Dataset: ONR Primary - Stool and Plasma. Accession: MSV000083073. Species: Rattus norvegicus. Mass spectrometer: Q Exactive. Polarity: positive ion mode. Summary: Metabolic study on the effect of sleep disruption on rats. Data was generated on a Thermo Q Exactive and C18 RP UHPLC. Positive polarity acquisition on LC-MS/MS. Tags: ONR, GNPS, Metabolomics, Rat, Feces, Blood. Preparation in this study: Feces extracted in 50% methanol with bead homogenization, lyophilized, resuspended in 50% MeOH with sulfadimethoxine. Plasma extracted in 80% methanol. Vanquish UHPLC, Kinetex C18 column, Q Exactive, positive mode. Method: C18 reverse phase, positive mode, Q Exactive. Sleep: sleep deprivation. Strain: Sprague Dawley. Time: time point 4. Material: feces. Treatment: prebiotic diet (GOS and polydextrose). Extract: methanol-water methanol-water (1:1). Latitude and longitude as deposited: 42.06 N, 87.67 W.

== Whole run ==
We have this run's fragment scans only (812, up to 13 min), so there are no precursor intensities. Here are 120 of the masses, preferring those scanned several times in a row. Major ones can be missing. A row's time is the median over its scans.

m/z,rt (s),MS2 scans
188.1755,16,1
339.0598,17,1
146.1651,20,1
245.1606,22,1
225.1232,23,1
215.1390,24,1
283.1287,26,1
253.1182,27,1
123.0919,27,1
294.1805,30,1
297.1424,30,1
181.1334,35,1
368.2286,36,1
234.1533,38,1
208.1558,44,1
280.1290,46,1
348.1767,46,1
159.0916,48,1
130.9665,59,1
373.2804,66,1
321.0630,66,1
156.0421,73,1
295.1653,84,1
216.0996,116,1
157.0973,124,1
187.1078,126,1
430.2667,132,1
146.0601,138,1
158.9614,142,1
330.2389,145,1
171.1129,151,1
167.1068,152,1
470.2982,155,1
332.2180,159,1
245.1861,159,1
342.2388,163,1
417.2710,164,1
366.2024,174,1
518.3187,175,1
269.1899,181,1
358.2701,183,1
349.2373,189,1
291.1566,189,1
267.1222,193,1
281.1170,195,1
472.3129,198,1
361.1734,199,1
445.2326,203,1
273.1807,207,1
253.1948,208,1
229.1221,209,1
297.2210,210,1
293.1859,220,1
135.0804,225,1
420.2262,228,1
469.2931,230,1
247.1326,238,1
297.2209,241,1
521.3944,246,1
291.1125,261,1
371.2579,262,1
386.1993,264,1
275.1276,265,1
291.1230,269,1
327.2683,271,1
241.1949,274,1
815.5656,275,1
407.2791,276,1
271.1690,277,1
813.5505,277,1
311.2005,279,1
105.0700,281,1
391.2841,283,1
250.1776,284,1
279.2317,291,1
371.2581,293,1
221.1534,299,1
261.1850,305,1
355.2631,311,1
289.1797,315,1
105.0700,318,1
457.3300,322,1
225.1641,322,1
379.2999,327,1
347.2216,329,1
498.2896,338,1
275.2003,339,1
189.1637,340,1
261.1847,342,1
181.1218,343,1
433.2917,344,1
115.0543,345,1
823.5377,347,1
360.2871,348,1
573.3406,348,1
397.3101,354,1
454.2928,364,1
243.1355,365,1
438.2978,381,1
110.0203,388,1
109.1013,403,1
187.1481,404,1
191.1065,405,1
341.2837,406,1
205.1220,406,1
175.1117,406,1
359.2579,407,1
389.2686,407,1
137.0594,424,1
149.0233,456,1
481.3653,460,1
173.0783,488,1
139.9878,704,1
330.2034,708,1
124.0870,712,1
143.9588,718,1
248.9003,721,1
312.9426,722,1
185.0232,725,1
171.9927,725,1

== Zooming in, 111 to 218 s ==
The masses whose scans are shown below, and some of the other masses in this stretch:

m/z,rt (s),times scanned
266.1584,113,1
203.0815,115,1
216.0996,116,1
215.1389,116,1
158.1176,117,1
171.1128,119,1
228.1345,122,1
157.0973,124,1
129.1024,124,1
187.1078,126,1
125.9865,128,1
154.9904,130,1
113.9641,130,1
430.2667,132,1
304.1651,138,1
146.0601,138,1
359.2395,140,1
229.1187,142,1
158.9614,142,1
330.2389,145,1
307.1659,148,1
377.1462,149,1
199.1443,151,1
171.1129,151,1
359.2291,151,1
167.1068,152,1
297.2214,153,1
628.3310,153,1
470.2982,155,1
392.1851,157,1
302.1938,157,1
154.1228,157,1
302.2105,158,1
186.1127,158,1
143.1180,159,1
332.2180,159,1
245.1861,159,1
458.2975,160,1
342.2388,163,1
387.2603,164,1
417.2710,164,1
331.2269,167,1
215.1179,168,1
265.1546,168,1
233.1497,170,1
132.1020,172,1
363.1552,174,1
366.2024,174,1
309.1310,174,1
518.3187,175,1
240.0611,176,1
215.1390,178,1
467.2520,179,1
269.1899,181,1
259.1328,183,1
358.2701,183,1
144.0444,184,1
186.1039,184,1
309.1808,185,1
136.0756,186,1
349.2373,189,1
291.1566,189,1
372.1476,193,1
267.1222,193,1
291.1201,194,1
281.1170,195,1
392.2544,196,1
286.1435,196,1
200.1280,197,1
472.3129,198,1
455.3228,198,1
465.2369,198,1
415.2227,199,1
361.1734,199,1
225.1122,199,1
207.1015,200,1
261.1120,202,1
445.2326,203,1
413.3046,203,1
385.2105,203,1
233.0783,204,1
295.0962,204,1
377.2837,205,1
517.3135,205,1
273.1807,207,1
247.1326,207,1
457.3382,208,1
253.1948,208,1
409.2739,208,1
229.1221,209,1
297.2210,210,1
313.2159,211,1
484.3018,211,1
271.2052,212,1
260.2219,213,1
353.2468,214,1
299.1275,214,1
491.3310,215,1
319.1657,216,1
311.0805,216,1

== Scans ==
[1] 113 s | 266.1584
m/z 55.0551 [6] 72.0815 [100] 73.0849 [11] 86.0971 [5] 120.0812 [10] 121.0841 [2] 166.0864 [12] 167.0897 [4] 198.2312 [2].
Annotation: Ion formula probably C14H21N2O3+. The selected precursor is its M+1 isotope peak.

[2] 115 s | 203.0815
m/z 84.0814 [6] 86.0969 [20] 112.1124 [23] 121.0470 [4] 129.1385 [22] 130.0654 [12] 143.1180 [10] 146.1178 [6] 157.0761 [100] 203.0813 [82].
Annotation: Likely formula C11H10N2O2 ([M+H]+, ion C11H11N2O2+).
Fragment ions: 130.0654 = C9H8N+ | 157.0761 = C10H9N2+ | 203.0813 = C11H11N2O2+ (precursor)

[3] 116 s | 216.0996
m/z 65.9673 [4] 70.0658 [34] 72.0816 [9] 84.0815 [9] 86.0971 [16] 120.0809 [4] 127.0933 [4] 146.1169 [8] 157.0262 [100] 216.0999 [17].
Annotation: Likely formula C11H15NO2 ([M+Na]+, ion C11H15NNaO2+). This scan alone may not settle the call.
Fragment ions: 70.0658 = C4H8N+ | 72.0816 = C4H10N+ | 84.0815 = C5H10N+ | 86.0971 = C5H12N+ | 157.0262 = C8H6NaO2+ | 216.0999 = C11H15NNaO2+ (precursor)

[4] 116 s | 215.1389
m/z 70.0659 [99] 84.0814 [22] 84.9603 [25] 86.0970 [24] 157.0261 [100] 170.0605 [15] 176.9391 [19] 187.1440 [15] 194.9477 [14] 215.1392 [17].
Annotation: Likely formula C10H18N2O3 ([M+H]+, ion C10H19N2O3+).

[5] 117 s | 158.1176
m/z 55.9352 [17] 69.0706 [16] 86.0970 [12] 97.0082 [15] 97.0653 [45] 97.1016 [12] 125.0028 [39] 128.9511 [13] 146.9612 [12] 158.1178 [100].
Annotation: Ion formula C8H16NO2+; adduct and structure open. This scan alone may not settle the call.

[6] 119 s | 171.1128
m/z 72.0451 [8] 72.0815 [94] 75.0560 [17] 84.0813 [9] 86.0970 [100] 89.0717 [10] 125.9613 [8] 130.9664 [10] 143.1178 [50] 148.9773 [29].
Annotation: Likely formula C8H14N2O2 ([M+H]+, ion C8H15N2O2+).
Ranked candidates for C8H14N2O2 [M+H]+: 2-methyl-5-propan-2-yl-2,5-dihydropyrazine-3,6-diol, CC1N=C(O)C(C(C)C)N=C1O (10%) | 3-(2-methylpropyl)piperazine-2,5-dione, CC(C)CC1NC(=O)CNC1=O (4%) | none of these (86%)
Fragment ions: 72.0451 = C3H6NO+ | 72.0815 = C4H10N+ | 75.0560 = C2H7N2O+ | 84.0813 = C5H10N+ | 86.0970 = C5H12N+ | 89.0717 = C3H9N2O+ | 143.1178 = C7H15N2O+

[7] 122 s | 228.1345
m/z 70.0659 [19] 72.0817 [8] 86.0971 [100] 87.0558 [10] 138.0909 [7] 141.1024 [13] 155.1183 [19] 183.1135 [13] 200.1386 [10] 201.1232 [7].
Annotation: Ion formula probably C10H18N3O3+. Another ion of the same compound would help confirm this.
Fragment ions: 70.0659 = C4H8N+ | 72.0817 = C4H10N+ | 86.0971 = C5H12N+ | 87.0558 = C3H7N2O+ | 138.0909 = C8H12NO+ | 141.1024 = C7H13N2O+ | 155.1183 = C8H15N2O+ | 183.1135 = C9H15N2O2+ | 201.1232 = C9H17N2O3+

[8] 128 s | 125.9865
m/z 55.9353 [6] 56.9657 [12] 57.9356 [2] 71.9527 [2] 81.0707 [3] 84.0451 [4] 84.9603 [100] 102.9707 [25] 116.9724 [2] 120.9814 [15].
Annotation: Reads as calcium adduct ion (CaC3H4NO2+).

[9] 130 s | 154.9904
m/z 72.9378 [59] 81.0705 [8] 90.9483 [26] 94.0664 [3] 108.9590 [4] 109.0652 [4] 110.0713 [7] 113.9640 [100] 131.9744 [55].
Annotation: Likely inorganic or metal-containing ion.

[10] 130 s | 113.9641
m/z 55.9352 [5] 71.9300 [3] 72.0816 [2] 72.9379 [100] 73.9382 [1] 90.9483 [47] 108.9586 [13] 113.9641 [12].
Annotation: Reads as iron adduct ion (FeC2H4NO+).

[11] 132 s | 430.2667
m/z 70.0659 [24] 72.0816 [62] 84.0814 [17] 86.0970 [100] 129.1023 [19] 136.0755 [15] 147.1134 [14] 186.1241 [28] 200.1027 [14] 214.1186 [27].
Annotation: Fragments with one fitting formula: 147.1134 C6H15N2O2+, 136.0755 C8H10NO+, 129.1023 C6H13N2O+, 86.0970 C5H12N+, 84.0814 C5H10N+.

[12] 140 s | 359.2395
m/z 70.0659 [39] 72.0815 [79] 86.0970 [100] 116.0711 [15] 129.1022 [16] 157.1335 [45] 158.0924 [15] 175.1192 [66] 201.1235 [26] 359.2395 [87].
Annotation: Likely formula C15H30N6O4 ([M+H]+, ion C15H31N6O4+).
Fragment ions: 70.0659 = C4H8N+ | 72.0815 = C4H10N+ | 86.0970 = C5H12N+ | 116.0711 = C5H10NO2+ | 129.1022 = C6H13N2O+ | 157.1335 = C8H17N2O+ | 158.0924 = C6H12N3O2+ | 175.1192 = C6H15N4O2+ | 201.1235 = C9H17N2O3+ | 359.2395 = C15H31N6O4+ (precursor)

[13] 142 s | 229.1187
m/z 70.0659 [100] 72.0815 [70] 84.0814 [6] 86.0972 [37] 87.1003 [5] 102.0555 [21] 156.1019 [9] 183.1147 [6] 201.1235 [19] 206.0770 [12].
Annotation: Ion formula probably C10H17N2O4+. Class: Carboxylic acids and derivatives.
Fragment ions: 70.0659 = C4H8N+ | 72.0815 = C4H10N+ | 84.0814 = C5H10N+ | 86.0972 = C5H12N+ | 102.0555 = C4H8NO2+ | 156.1019 = C8H14NO2+ | 201.1235 = C9H17N2O3+

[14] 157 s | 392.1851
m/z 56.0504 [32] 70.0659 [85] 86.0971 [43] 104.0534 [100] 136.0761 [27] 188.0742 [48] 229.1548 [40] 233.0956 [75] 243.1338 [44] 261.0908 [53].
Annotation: [M+H]+ of C16H29N3O6S; a weak lead is Met-Glu-Leu, CSCCC(N)C(=O)NC(CCC(=O)O)C(=O)NC(CC(C)C)C(=O)O or something close to it.
Ranked candidates for C16H29N3O6S [M+H]+: Met-Glu-Leu, CSCCC(N)C(=O)NC(CCC(=O)O)C(=O)NC(CC(C)C)C(=O)O (8%) | Met-Glu-Ile, CCC(C)C(NC(=O)C(CCC(=O)O)NC(=O)C(N)CCSC)C(=O)O (6%) | none of these (86%)
Fragment ions: 56.0504 = C3H6N+ | 70.0659 = C4H8N+ | 86.0971 = C5H12N+ | 104.0534 = C4H10NS+ | 136.0761 = C8H10NO+ | 188.0742 = C8H14NO2S+ | 229.1548 = C11H21N2O3+ | 233.0956 = C9H17N2O3S+ | 243.1338 = C11H19N2O4+ | 261.0908 = C10H17N2O4S+

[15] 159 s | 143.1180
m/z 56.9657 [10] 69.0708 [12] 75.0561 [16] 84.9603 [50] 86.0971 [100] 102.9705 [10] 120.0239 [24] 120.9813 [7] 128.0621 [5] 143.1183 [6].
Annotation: Likely formula C7H14N2O ([M+H]+, ion C7H15N2O+). This scan alone may not settle the call.
Fragment ions: 69.0708 = C5H9+ | 75.0561 = C2H7N2O+ | 86.0971 = C5H12N+ | 143.1183 = C7H15N2O+ (precursor)

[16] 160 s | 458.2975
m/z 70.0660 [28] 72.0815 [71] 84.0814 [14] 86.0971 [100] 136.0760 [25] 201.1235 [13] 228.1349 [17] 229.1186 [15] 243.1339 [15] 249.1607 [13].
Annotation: Likely formula C21H39N5O6 ([M+H]+, ion C21H40N5O6+).
Fragment ions: 70.0660 = C4H8N+ | 72.0815 = C4H10N+ | 84.0814 = C5H10N+ | 86.0971 = C5H12N+ | 136.0760 = C8H10NO+ | 201.1235 = C9H17N2O3+ | 228.1349 = C10H18N3O3+ | 229.1186 = C10H17N2O4+ | 243.1339 = C11H19N2O4+ | 249.1607 = C14H21N2O2+

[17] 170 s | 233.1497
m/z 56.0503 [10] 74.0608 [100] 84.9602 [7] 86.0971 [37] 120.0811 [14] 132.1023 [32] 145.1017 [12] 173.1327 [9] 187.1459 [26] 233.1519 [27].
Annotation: Likely formula C10H20N2O4 ([M+H]+, ion C10H21N2O4+).
Fragment ions: 56.0503 = C3H6N+ | 74.0608 = C3H8NO+ | 86.0971 = C5H12N+ | 120.0811 = C8H10N+ | 132.1023 = C6H14NO2+ | 233.1519 = C10H21N2O4+ (precursor)

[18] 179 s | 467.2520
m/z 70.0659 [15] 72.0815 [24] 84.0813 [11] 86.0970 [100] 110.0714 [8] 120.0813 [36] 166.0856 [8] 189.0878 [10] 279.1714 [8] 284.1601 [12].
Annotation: Ion formula probably C22H35N4O7+.
Fragment ions: 70.0659 = C4H8N+ | 72.0815 = C4H10N+ | 84.0813 = C5H10N+ | 86.0970 = C5H12N+ | 110.0714 = C5H8N3+ | 120.0813 = C8H10N+ | 189.0878 = C7H13N2O4+ | 279.1714 = C15H23N2O3+

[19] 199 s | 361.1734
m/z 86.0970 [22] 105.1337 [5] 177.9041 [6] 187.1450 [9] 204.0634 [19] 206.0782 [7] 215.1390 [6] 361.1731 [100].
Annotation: Ion formula probably C17H26N2NaO5+. This scan alone may not settle the call.
Fragment ions: 86.0970 = C5H12N+ | 187.1450 = C9H19N2O2+ | 204.0634 = C9H11NNaO3+ | 206.0782 = C9H13NNaO3+ | 215.1390 = C10H19N2O3+ | 361.1731 = C17H26N2NaO5+ (precursor)

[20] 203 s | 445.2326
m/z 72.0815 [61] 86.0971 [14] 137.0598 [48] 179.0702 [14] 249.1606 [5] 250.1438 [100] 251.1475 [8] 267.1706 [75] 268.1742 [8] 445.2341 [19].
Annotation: Tentatively JBIR-94, COc1cc(CCC(=O)NCCCCNC(=O)CCc2ccc(O)c(OC)c2)ccc1O (C24H32N2O6, [M+H]+).
Ranked candidates for C24H32N2O6 [M+H]+: JBIR-94, COc1cc(CCC(=O)NCCCCNC(=O)CCc2ccc(O)c(OC)c2)ccc1O (69%) | none of these (31%)
Fragment ions: 72.0815 = C4H10N+ | 86.0971 = C5H12N+ | 137.0598 = C8H9O2+ | 179.0702 = C10H11O3+ | 249.1606 = C14H21N2O2+ | 250.1438 = C14H20NO3+ | 267.1706 = C14H23N2O3+ | 445.2341 = C24H33N2O6+ (precursor)

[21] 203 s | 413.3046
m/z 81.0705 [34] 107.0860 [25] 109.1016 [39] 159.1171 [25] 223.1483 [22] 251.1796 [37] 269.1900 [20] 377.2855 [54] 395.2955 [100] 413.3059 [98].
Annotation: Mass differences fit H2O to 395.2955, 2 H2O to 377.2855. Fragments with one fitting formula: 159.1171 C12H15+, 109.1016 C8H13+, 107.0860 C8H11+, 81.0705 C6H9+.

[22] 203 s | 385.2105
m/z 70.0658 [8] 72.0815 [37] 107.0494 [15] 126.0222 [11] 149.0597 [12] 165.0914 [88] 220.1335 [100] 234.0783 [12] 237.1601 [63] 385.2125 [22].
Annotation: Ion formula probably C22H29N2O4+.
Fragment ions: 70.0658 = C4H8N+ | 72.0815 = C4H10N+ | 107.0494 = C7H7O+ | 149.0597 = C9H9O2+ | 165.0914 = C10H13O2+ | 220.1335 = C13H18NO2+ | 237.1601 = C13H21N2O2+ | 385.2125 = C22H29N2O4+ (precursor)

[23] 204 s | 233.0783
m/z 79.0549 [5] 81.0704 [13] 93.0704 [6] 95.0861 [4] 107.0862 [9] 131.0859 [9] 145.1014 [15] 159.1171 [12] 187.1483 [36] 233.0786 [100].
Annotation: Likely formula C11H14O4 ([M+Na]+, ion C11H14NaO4+).
Ranked candidates for C11H14O4 [M+Na]+: COc1ccc(CCC(=O)O)cc1OC (13%) | none of these (87%)
Fragment ions: 79.0549 = C6H7+ | 81.0704 = C6H9+ | 93.0704 = C7H9+ | 95.0861 = C7H11+ | 107.0862 = C8H11+ | 131.0859 = C10H11+ | 233.0786 = C11H14NaO4+ (precursor)

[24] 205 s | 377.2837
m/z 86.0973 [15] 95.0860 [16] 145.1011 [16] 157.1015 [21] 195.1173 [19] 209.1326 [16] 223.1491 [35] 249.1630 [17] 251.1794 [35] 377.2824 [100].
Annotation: Fragments with one fitting formula: 157.1015 C12H13+, 145.1011 C11H13+, 95.0860 C7H11+.

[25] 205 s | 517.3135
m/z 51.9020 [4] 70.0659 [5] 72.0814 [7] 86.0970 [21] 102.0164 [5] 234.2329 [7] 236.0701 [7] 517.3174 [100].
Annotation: Fragments with one fitting formula: 86.0970 C5H12N+, 72.0814 C4H10N+.

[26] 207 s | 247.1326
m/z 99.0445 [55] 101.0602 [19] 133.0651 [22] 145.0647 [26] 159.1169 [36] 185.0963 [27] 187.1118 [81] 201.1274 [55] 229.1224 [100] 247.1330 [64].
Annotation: Ion formula C15H19O3+; adduct and structure open.
Fragment ions: 99.0445 = C5H7O2+ | 101.0602 = C5H9O2+ | 133.0651 = C9H9O+ | 145.0647 = C10H9O+ | 159.1169 = C12H15+ | 185.0963 = C13H13O+ | 187.1118 = C13H15O+ | 201.1274 = C14H17O+ | 229.1224 = C15H17O2+ | 247.1330 = C15H19O3+ (precursor)

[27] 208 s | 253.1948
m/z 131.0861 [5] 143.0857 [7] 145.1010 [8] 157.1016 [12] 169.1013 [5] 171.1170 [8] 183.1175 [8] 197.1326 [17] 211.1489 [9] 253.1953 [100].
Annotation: Ion formula C19H25+; adduct and structure open.
Ranked candidates: Dehydroepiandrosterone, CC12CCC3C(CC=C4CC(O)CCC43C)C1CCC2=O as [M+H-2H2O]+ (22%) | Cc1ccc2c(c1)C(O)CC1C2CCC2(C)CCCC12 as [M+H-H2O]+ (3%) | none of these (75%)
Fragment ions: 131.0861 = C10H11+ | 143.0857 = C11H11+ | 145.1010 = C11H13+ | 157.1016 = C12H13+ | 169.1013 = C13H13+ | 171.1170 = C13H15+ | 183.1175 = C14H15+ | 197.1326 = C15H17+ | 211.1489 = C16H19+ | 253.1953 = C19H25+ (precursor)

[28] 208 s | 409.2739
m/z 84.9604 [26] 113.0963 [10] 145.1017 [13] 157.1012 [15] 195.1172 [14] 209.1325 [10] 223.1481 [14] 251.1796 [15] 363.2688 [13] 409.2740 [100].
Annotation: Mass differences fit CH2O2 to 363.2688. Fragments with one fitting formula: 157.1012 C12H13+, 145.1017 C11H13+, 113.0963 C7H13O+.

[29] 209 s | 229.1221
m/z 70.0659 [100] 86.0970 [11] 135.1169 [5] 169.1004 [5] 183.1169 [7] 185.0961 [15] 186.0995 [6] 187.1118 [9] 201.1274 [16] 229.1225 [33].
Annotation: Mass differences fit CO to 201.1274. Fragments with one fitting formula: 86.0970 C5H12N+.

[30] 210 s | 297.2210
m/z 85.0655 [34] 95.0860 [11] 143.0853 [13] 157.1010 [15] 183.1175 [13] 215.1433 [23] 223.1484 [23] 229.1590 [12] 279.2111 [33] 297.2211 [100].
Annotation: Mass differences fit H2O to 279.2111, C5H8 to 229.1590. Fragments with one fitting formula: 95.0860 C7H11+.

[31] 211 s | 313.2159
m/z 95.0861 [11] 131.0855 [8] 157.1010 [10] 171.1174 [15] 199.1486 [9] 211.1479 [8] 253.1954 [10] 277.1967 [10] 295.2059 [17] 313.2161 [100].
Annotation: Ion formula C21H29O2+; adduct and structure open.
Ranked candidates for C21H32O4 [M+H-2H2O]+: Ataprost, O=C(O)CCCC=C1CC2CC(O)C(C=CC(O)C3CCCC3)C2C1 (15%) | CCC=CCC(O)C=CC1C(O)CC2CC(=CCCCC(=O)O)CC21 (5%) | none of these (80%)
Fragment ions: 95.0861 = C7H11+ | 131.0855 = C10H11+ | 157.1010 = C12H13+ | 171.1174 = C13H15+ | 199.1486 = C15H19+ | 211.1479 = C16H19+ | 253.1954 = C19H25+ | 277.1967 = C21H25+ | 295.2059 = C21H27O+ | 313.2161 = C21H29O2+ (precursor)

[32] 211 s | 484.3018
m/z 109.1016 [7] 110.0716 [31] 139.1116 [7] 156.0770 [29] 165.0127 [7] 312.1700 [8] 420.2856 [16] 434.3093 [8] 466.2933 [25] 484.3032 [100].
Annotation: Likely formula C24H41N3O7 ([M+H]+, ion C24H42N3O7+). Class: Carboxylic acids and derivatives. This scan alone may not settle the call.
Fragment ions: 109.1016 = C8H13+ | 110.0716 = C5H8N3+ | 139.1116 = C9H15O+ | 156.0770 = C6H10N3O2+ | 420.2856 = C23H38N3O4+ | 466.2933 = C24H40N3O6+ | 484.3032 = C24H42N3O7+ (precursor)

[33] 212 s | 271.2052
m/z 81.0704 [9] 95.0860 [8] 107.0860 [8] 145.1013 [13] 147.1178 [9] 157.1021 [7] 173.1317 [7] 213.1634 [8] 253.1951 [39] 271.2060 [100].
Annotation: Ion formula C19H27O+; adduct and structure open. Class: Steroids and steroid derivatives.
Fragment ions: 81.0704 = C6H9+ | 95.0860 = C7H11+ | 107.0860 = C8H11+ | 145.1013 = C11H13+ | 147.1178 = C11H15+ | 157.1021 = C12H13+ | 213.1634 = C16H21+ | 253.1951 = C19H25+ | 271.2060 = C19H27O+ (precursor)

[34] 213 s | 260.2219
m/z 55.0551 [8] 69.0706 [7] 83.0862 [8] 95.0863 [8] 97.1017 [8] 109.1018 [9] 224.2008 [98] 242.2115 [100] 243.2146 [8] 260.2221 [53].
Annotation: Likely formula C14H29NO3 ([M+H]+, ion C14H30NO3+). Class: Fatty Acyls.
Fragment ions: 55.0551 = C4H7+ | 69.0706 = C5H9+ | 83.0862 = C6H11+ | 95.0863 = C7H11+ | 97.1017 = C7H13+ | 109.1018 = C8H13+ | 224.2008 = C14H26NO+ | 242.2115 = C14H28NO2+ | 260.2221 = C14H30NO3+ (precursor)

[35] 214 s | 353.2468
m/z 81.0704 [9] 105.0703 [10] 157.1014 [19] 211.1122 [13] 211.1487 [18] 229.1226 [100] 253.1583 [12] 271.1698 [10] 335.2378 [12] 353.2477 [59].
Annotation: Ion formula C24H33O2+; adduct and structure open. Class: Steroids and steroid derivatives. This scan alone may not settle the call.
Fragment ions: 81.0704 = C6H9+ | 105.0703 = C8H9+ | 157.1014 = C12H13+ | 211.1122 = C15H15O+ | 211.1487 = C16H19+ | 229.1226 = C15H17O2+ | 253.1583 = C18H21O+ | 271.1698 = C18H23O2+ | 335.2378 = C24H31O+ | 353.2477 = C24H33O2+ (precursor)

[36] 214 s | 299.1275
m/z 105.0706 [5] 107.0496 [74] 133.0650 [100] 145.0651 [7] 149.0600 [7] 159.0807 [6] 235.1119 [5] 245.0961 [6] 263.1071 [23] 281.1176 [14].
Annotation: Putatively Enterolactone (C18H18O4, [M+H]+): O=C1OCC(Cc2cccc(O)c2)C1Cc1cccc(O)c1. Class: Lignans, neolignans and related compounds / Furanoid lignans.
Fragment ions: 105.0706 = C8H9+ | 107.0496 = C7H7O+ (piece *Cc1cccc(O)c1) | 133.0650 = C9H9O+ | 145.0651 = C10H9O+ | 149.0600 = C9H9O2+ | 159.0807 = C11H11O+ | 235.1119 = C17H15O+ | 245.0961 = C18H13O+ | 263.1071 = C18H15O2+ | 281.1176 = C18H17O3+

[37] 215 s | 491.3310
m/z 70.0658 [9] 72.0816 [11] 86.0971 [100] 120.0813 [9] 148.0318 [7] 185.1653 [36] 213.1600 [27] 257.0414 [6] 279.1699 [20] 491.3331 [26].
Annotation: Fragments with one fitting formula: 120.0813 C8H10N+, 86.0971 C5H12N+, 70.0658 C4H8N+.

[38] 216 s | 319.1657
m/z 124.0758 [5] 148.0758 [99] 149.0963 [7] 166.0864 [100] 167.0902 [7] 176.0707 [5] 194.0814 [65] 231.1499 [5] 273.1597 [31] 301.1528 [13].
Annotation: Likely formula C17H22N2O4 ([M+H]+, ion C17H23N2O4+).
Fragment ions: 124.0758 = C7H10NO+ | 148.0758 = C9H10NO+ | 149.0963 = C10H13O+ | 166.0864 = C9H12NO2+ | 176.0707 = C10H10NO2+ | 194.0814 = C10H12NO3+ | 231.1499 = C14H19N2O+ | 273.1597 = C16H21N2O2+

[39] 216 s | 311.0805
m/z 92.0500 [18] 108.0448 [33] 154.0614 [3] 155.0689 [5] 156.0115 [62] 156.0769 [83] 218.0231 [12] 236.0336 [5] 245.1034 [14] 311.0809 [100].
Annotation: Level 2: Sulfadimethoxine | C12H14N4O4S | [M+H]+ | COc1cc(NS(=O)(=O)c2ccc(N)cc2)nc(OC)n1 Alternative with the same formula: Sulfadoxine (COc1ncnc(NS(=O)(=O)c2ccc(N)cc2)c1OC). Compound class: Benzenoids / Benzene and substituted derivatives.
Fragment ions: 92.0500 = C6H6N+ | 108.0448 = C6H6NO+ | 154.0614 = C6H8N3O2+ | 156.0115 = C6H6NO2S+ | 156.0769 = C6H10N3O2+ | 218.0231 = C6H8N3O4S+ | 245.1034 = C12H13N4O2+ | 311.0809 = C12H15N4O4S+ (precursor)

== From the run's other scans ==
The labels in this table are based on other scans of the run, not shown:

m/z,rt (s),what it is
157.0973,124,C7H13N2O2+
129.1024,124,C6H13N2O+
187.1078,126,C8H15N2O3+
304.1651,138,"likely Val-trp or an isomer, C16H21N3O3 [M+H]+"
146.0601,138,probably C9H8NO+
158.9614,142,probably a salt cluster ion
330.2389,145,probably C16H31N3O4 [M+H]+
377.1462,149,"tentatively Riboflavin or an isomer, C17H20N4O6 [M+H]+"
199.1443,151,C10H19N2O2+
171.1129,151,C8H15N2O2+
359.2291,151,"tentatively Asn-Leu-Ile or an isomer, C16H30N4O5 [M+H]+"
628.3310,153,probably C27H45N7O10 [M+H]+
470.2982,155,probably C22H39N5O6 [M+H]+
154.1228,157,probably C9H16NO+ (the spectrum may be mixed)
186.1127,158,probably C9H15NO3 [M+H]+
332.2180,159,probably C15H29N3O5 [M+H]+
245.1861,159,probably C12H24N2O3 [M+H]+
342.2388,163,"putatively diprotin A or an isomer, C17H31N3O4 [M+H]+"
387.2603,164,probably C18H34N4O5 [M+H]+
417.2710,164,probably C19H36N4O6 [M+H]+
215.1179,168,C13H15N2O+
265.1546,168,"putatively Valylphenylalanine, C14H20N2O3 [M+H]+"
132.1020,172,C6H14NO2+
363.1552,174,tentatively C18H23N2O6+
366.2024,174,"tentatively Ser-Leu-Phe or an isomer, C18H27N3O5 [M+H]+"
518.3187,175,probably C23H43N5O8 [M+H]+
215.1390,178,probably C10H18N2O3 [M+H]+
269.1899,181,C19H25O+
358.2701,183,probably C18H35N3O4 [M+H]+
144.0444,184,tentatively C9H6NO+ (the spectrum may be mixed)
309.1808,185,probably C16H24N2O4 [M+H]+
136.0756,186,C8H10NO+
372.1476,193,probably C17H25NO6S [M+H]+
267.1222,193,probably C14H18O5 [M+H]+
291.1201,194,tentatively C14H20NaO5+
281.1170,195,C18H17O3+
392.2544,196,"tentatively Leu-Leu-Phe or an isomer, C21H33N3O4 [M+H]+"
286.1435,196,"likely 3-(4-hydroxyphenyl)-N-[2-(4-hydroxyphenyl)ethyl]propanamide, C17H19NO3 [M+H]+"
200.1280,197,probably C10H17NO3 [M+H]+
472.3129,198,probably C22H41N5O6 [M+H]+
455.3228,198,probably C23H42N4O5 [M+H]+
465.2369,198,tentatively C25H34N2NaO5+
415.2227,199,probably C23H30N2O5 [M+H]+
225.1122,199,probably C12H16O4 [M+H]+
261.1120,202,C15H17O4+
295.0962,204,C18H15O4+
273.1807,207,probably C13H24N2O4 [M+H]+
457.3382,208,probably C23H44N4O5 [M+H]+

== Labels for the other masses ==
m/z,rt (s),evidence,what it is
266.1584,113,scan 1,perhaps an isotope peak of C14H21N2O3+
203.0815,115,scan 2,probably C11H10N2O2 [M+H]+
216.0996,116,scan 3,probably C11H15NO2 [M+Na]+
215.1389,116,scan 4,probably C10H18N2O3 [M+H]+
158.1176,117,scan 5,probably C8H16NO2+
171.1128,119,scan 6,probably C8H14N2O2 [M+H]+
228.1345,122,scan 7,tentatively C10H18N3O3+
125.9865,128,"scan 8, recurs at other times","probably a calcium adduct ion (perhaps background, or a peak's tail)"
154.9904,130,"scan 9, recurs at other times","probably an inorganic or metal-containing ion (perhaps background, or a peak's tail)"
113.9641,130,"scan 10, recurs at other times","probably an iron adduct ion (perhaps background, or a peak's tail)"
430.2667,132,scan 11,unknown
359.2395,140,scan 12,probably C15H30N6O4 [M+H]+
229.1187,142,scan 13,tentatively C10H17N2O4+
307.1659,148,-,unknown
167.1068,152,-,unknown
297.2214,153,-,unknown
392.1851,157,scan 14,"tentatively Met-Glu-Leu or an isomer, C16H29N3O6S [M+H]+"
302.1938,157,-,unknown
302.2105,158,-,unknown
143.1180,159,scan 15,probably C7H14N2O [M+H]+
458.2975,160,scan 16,probably C21H39N5O6 [M+H]+
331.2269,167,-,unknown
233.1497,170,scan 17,probably C10H20N2O4 [M+H]+
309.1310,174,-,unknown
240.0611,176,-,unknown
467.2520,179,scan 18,tentatively C22H35N4O7+
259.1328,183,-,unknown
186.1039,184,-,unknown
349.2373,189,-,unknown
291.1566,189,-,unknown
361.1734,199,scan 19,tentatively C17H26N2NaO5+
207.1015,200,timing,probably [M+H-H2O]+ of the molecule that gives 225.1122 (C12H16O4)
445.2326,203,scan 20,"tentatively JBIR-94, C24H32N2O6 [M+H]+"
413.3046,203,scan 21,unknown
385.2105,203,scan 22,tentatively C22H29N2O4+
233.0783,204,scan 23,probably C11H14O4 [M+Na]+
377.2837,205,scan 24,unknown
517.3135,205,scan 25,unknown
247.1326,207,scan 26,C15H19O3+
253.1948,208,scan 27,C19H25+
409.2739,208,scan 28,unknown
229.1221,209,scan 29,unknown
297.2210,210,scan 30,unknown
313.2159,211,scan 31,C21H29O2+
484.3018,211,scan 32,probably C24H41N3O7 [M+H]+
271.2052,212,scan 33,C19H27O+
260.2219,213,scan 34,probably C14H29NO3 [M+H]+
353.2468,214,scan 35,probably C24H33O2+
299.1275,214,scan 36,"putatively Enterolactone, C18H18O4 [M+H]+"
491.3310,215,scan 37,unknown
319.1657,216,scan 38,probably C17H22N2O4 [M+H]+
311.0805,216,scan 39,"putatively Sulfadimethoxine or an isomer, C12H14N4O4S [M+H]+, often an added standard"

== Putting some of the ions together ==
- At 199 s, 2 masses probably come from one molecule, C12H16O4: 225.1122 [M+H]+ and 207.1015 [M+H-H2O]+.